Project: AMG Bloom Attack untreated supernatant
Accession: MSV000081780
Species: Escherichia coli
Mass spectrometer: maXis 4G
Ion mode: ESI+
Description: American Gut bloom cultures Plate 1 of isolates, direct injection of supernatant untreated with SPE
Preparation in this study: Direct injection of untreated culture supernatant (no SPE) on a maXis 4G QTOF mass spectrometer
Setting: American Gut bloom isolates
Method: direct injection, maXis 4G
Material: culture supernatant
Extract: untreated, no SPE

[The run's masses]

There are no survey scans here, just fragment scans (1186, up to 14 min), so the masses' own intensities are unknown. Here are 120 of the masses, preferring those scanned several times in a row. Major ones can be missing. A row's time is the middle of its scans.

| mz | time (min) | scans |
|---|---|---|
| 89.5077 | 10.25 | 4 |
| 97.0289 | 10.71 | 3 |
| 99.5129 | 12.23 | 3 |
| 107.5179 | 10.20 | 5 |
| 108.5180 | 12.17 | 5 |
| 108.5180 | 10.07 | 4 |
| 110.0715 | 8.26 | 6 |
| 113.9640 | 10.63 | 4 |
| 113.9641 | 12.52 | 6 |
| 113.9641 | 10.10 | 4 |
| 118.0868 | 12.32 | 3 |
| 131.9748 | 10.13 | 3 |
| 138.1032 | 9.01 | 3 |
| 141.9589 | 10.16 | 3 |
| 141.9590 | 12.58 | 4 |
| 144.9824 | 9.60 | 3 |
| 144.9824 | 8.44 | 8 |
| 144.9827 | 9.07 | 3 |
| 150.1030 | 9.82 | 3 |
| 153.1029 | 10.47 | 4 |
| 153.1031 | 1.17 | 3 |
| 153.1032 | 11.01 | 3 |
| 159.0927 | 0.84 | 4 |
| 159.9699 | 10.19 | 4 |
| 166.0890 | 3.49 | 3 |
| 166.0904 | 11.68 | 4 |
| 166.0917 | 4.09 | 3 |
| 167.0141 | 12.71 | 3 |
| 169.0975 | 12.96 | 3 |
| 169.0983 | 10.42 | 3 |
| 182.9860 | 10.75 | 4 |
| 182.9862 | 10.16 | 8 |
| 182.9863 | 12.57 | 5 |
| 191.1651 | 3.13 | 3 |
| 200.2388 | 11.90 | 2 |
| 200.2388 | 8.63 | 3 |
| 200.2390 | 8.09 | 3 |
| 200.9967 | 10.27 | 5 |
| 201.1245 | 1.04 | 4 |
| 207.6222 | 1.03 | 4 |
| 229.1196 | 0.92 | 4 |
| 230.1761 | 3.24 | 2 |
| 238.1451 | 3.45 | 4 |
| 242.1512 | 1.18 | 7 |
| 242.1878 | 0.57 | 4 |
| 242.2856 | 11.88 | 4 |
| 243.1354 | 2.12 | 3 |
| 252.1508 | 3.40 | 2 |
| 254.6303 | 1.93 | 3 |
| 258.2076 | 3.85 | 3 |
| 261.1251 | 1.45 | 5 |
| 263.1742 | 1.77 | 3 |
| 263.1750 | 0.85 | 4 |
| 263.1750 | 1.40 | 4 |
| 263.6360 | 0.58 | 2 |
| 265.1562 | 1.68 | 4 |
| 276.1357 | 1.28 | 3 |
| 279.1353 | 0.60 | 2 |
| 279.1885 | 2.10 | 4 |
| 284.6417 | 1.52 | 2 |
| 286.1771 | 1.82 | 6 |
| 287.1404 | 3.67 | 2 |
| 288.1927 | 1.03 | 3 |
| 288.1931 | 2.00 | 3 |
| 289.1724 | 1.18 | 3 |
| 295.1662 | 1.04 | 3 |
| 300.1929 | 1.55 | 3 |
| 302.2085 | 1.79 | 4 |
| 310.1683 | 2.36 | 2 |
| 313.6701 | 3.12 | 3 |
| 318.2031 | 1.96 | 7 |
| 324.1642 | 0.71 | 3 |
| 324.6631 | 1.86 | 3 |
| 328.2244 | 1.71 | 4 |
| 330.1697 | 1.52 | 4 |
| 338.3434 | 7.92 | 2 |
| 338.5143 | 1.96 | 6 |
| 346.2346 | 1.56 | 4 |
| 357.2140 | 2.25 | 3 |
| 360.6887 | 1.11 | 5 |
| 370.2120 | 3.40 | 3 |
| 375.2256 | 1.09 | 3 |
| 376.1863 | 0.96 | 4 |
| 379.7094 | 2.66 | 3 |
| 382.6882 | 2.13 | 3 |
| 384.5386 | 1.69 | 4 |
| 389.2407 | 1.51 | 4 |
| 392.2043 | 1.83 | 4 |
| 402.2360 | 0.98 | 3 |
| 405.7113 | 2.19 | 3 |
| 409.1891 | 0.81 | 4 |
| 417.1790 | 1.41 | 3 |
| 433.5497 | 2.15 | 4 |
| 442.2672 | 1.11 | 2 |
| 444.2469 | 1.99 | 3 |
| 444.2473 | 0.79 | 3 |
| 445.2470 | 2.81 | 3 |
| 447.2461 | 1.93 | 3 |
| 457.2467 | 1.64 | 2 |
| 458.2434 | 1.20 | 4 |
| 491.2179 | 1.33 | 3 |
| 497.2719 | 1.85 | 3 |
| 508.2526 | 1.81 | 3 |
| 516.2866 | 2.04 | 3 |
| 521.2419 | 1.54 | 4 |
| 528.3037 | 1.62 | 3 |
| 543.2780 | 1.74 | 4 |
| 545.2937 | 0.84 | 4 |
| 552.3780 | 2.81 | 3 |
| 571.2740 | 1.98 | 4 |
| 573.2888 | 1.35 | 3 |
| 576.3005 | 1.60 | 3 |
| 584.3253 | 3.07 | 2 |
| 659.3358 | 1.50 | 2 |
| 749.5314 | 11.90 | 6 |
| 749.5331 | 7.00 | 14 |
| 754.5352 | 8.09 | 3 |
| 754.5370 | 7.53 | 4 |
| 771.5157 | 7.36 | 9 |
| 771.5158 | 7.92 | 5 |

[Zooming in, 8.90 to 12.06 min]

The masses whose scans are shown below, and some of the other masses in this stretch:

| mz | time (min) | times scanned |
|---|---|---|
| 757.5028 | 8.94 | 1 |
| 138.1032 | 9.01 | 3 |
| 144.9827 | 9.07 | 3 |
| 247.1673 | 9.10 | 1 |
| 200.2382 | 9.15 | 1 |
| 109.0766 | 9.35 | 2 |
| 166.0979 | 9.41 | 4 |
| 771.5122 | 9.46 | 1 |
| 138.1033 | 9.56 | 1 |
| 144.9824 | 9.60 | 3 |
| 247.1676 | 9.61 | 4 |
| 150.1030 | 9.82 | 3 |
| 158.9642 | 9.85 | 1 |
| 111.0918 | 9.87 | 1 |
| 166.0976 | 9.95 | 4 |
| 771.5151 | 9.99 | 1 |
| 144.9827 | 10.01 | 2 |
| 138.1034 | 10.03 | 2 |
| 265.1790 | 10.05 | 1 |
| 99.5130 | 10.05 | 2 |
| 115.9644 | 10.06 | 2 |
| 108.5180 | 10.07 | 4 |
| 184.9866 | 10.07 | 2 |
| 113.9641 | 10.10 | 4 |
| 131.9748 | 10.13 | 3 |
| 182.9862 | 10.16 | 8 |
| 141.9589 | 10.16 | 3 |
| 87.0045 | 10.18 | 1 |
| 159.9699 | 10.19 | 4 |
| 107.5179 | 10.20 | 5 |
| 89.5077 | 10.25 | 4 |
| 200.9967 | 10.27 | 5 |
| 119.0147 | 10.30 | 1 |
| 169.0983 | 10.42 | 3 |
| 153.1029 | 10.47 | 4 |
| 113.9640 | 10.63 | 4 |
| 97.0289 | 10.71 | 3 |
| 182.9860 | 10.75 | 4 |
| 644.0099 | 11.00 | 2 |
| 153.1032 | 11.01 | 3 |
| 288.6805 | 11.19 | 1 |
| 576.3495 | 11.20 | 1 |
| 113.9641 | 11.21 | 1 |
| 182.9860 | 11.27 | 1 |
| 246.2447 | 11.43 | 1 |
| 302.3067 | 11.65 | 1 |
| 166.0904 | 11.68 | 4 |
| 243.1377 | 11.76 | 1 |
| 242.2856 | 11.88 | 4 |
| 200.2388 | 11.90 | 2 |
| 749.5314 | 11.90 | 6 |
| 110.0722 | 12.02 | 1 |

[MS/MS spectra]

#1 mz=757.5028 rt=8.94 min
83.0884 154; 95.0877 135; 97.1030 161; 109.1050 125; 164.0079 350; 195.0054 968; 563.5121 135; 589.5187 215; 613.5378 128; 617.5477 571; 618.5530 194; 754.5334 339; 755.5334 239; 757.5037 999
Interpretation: Ion formula probably C39H75NaO10P+. Estimated probability 0.58.
Annotated peaks:
m/z 757.5037 precursor
m/z 617.5477 C38H74NaO4+ (CHO6P lost)

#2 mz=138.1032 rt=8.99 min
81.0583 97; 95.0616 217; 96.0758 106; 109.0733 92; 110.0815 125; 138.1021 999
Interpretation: [M+H]+ of C7H11N3; best candidate, uncertain: 5-[(2R,3S)-2-methylazetidin-3-yl]-1H-imidazole, CC1NCC1c1cnc[nH]1.

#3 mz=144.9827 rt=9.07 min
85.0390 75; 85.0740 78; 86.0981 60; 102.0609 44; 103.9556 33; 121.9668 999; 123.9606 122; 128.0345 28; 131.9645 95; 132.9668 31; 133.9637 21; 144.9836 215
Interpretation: Likely inorganic or metal-containing ion. Estimated probability 0.80.

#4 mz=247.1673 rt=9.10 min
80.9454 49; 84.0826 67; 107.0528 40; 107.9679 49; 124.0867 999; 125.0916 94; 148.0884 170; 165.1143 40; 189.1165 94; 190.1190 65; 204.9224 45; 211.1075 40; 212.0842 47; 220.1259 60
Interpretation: Ion formula probably C12H19N6+. A better scan would help confirm this. Estimated probability 0.90.
Annotated peaks:
m/z 165.1143 C8H13N4+ (C4H6N2 lost)
m/z 148.0884 C8H10N3+ (C4H9N3 lost)
m/z 124.0867 C6H10N3+ (C6H9N3 lost)

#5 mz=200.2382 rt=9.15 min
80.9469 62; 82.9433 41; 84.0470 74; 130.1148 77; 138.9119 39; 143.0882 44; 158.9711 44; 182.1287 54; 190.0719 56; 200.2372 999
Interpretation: Ion formula probably C13H30N+.

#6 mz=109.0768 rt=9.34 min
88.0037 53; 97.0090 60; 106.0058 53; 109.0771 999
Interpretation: Ion formula probably C6H9N2+. A better scan would help confirm this.

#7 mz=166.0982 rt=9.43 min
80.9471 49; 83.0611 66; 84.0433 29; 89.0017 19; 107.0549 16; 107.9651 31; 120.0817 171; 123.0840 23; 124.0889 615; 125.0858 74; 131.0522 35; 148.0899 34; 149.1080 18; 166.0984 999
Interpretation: The ion is C8H12N3O+. A better scan would help confirm this.

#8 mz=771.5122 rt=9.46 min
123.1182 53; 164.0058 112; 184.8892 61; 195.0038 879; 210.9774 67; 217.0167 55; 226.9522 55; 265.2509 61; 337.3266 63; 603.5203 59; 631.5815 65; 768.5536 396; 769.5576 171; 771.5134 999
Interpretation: C40H77NaO10P+; most likely C40H77O10P as [M+Na]+. No structure assigned. Estimated probability 0.75. Likely class: Glycerophospholipids. A better scan would help confirm this.
Annotated peaks:
m/z 771.5134 precursor
m/z 603.5203 C35H71O7+ (C5H6NaO3P lost)
m/z 265.2509 C16H34NaO+
m/z 195.0038 C3H9NaO6P+
m/z 123.1182 C9H15+

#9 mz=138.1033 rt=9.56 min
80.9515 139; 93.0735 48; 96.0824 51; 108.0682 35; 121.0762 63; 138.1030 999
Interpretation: C7H12N3+; most likely C7H11N3 as [M+H]+. No structure assigned.

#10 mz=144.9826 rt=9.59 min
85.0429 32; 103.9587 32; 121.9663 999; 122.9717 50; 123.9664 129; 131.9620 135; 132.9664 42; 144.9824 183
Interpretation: Likely inorganic or metal-containing ion. Estimated probability 0.80.

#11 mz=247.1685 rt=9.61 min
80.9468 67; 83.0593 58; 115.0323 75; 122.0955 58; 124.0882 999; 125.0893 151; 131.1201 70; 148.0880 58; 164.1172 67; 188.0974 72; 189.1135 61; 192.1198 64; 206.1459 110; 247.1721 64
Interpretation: The ion is C12H19N6+. A better scan would help confirm this. Estimated probability 0.92.
Annotated peaks:
m/z 189.1135 C10H13N4+ (C2H6N2 lost)
m/z 148.0880 C8H10N3+ (C4H9N3 lost)
m/z 124.0882 C6H10N3+ (C6H9N3 lost)

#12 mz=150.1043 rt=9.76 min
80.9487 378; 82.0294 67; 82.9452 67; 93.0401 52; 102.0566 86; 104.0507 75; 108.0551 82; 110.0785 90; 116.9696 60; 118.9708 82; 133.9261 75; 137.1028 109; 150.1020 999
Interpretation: Low-mass fragments fit 104.0507 C7H6N+.

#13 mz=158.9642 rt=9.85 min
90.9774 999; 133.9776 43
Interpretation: Likely salt cluster ion. A better scan would help confirm this. Estimated probability 0.81.

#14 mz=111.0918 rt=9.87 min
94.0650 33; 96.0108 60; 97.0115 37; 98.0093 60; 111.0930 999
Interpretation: Ion formula probably C6H11N2+.

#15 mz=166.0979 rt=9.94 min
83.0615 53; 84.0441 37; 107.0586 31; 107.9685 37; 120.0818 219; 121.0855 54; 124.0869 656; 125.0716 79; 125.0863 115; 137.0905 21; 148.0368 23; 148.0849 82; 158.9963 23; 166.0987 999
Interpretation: C8H12N3O+; most likely C8H11N3O as [M+H]+. No structure assigned. A better scan would help confirm this. Estimated probability 0.88.
Annotated peaks:
m/z 166.0987 precursor
m/z 125.0716 C6H9N2O+ (C2H3N lost)
m/z 124.0869 C6H10N3+ (C2H2O lost)
m/z 84.0441 C4H6NO+ (C4H6N2 lost)
m/z 83.0615 C4H7N2+ (C4H5NO lost)
Ranked candidates for C8H11N3O [M+H]+:
N-(2,4-diaminophenyl)acetamide, CC(=O)Nc1ccc(N)cc1N, p=10%
not listed, p=90%

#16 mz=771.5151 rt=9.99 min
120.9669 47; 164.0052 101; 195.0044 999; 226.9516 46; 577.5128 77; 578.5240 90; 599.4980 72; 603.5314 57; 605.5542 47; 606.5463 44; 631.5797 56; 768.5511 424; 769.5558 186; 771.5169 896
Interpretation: Ion formula probably C40H77NaO10P+.
Annotated peaks:
m/z 771.5169 precursor
m/z 195.0044 C3H9NaO6P+

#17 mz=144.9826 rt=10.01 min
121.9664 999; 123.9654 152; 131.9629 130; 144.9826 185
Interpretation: Likely inorganic or metal-containing ion. Estimated probability 0.80.

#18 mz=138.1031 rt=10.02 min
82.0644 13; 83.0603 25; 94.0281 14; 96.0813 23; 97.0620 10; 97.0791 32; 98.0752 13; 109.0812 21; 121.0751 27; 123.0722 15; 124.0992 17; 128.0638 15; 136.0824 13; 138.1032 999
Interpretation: The ion is C7H12N3+.

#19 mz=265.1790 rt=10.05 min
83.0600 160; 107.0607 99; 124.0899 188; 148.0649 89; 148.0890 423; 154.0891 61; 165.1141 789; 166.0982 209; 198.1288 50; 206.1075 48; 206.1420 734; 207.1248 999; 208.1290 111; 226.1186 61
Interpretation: No confident match or formula.

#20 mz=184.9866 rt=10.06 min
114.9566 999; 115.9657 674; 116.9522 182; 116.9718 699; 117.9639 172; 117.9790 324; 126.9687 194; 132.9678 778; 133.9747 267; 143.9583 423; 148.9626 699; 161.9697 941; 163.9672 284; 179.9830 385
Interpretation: Likely inorganic or metal-containing ion. Estimated probability 0.80.

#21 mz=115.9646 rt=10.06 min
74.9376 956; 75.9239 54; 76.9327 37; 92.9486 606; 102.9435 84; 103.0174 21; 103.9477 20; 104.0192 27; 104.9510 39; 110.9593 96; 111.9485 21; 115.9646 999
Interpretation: Likely inorganic or metal-containing ion. Estimated probability 0.80.

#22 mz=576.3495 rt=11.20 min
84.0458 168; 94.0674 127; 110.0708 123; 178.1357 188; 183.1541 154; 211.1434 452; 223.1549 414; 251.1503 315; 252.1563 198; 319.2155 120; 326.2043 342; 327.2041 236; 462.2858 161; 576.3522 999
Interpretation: Ion formula probably C28H46N7O6+. A better scan would help confirm this. Estimated probability 0.81.
Annotated peaks:
m/z 576.3522 precursor
m/z 327.2041 C15H27N4O4+
m/z 326.2043 C11H28N5O6+
m/z 211.1434 C9H17N5O+•
m/z 110.0708 C5H8N3+
m/z 84.0458 C4H6NO+
Ranked candidates for C28H45N7O6 [M+H]+:
CC(C)CC(NC(=O)C1CCCN1C(=O)C(CC(C)C)NC(=O)C(N)Cc1cnc[nH]1)C(=O)N1CCCC1C(=O)O, p=11%
CCC(C)C(NC(=O)C1CCCN1C(=O)C(NC(=O)C(N)Cc1cnc[nH]1)C(C)CC)C(=O)N1CCCC1C(=O)O (in silico), p=4%
CC(C)CC(N)C(=O)NC(Cc1cnc[nH]1)C(=O)N1CCCC1C(=O)NC(CC(C)C)C(=O)N1CCCC1C(=O)O (in silico), p=4%
not listed, p=81%

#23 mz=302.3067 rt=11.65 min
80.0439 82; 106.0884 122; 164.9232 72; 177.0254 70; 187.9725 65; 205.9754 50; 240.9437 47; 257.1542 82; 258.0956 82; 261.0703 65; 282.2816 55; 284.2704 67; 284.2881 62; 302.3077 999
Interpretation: The ion is C18H40NO2+.

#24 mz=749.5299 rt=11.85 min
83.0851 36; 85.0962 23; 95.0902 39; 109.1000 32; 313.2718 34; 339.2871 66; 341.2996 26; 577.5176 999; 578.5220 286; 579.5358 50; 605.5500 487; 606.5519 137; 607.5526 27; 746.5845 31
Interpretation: C40H78O10P+; most likely C40H77O10P as [M+H]+. No structure assigned. Estimated probability 0.96. Likely class: Glycerophospholipids.
Annotated peaks:
m/z 605.5500 C39H73O4+ (CH5O6P lost)
m/z 579.5358 C37H71O4+ (C3H7O6P lost)
m/z 577.5176 C37H69O4+ (C3H9O6P lost)

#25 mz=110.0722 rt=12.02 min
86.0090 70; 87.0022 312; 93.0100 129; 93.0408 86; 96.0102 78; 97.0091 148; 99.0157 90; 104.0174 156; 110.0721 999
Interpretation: Ion formula probably C5H8N3+. A better scan would help confirm this.

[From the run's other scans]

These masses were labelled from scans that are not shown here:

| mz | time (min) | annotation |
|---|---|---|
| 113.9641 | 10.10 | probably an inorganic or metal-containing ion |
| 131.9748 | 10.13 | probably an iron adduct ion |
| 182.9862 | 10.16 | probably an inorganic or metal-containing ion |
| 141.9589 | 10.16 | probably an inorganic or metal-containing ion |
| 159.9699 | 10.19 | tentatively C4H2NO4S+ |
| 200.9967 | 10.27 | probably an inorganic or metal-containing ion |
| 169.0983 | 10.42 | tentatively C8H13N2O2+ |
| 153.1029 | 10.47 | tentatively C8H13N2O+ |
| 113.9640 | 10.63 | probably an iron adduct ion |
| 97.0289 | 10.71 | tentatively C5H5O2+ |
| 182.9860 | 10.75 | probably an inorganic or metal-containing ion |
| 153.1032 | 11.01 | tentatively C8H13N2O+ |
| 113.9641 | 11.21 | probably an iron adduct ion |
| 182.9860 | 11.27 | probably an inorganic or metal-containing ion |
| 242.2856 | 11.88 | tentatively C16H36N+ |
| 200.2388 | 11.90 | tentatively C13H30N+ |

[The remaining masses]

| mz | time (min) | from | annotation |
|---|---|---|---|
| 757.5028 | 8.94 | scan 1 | tentatively C39H75NaO10P+ |
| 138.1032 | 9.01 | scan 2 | tentatively 5-[(2R,3S)-2-methylazetidin-3-yl]-1H-imidazole, C7H11N3 [M+H]+ |
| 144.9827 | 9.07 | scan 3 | probably an inorganic or metal-containing ion |
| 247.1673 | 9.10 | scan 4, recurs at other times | tentatively C12H19N6+ (perhaps background, or a peak's tail) |
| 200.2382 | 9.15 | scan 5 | tentatively C13H30N+ |
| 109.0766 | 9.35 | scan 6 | tentatively C6H9N2+ |
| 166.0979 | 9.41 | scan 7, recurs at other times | probably C8H12N3O+ (perhaps background, or a peak's tail) |
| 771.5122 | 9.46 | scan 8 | probably C40H77O10P [M+Na]+ |
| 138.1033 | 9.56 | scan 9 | probably C7H11N3 [M+H]+ |
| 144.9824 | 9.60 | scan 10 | probably an inorganic or metal-containing ion |
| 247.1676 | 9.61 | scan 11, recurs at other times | probably C12H19N6+ (perhaps background, or a peak's tail) |
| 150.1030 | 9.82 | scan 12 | no label |
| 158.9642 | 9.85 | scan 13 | probably a salt cluster ion |
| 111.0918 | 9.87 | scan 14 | tentatively C6H11N2+ |
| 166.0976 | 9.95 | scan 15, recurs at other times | probably C8H11N3O [M+H]+ (perhaps background, or a peak's tail) |
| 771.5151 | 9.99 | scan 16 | tentatively C40H77NaO10P+ |
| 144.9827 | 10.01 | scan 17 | probably an inorganic or metal-containing ion |
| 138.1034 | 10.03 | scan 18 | probably C7H12N3+ |
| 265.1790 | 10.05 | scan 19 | no label |
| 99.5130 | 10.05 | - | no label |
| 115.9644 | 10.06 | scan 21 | probably an inorganic or metal-containing ion |
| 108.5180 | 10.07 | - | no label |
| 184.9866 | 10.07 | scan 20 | probably an inorganic or metal-containing ion |
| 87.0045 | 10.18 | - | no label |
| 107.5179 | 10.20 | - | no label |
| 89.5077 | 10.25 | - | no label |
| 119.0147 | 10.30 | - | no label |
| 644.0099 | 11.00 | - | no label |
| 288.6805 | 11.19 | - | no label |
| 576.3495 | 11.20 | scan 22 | tentatively C28H46N7O6+ |
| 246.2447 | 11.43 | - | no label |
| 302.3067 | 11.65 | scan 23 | probably C18H40NO2+ |
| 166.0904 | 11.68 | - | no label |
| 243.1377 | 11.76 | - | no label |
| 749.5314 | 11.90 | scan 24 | probably C40H77O10P [M+H]+ |
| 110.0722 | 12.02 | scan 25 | tentatively C5H8N3+ |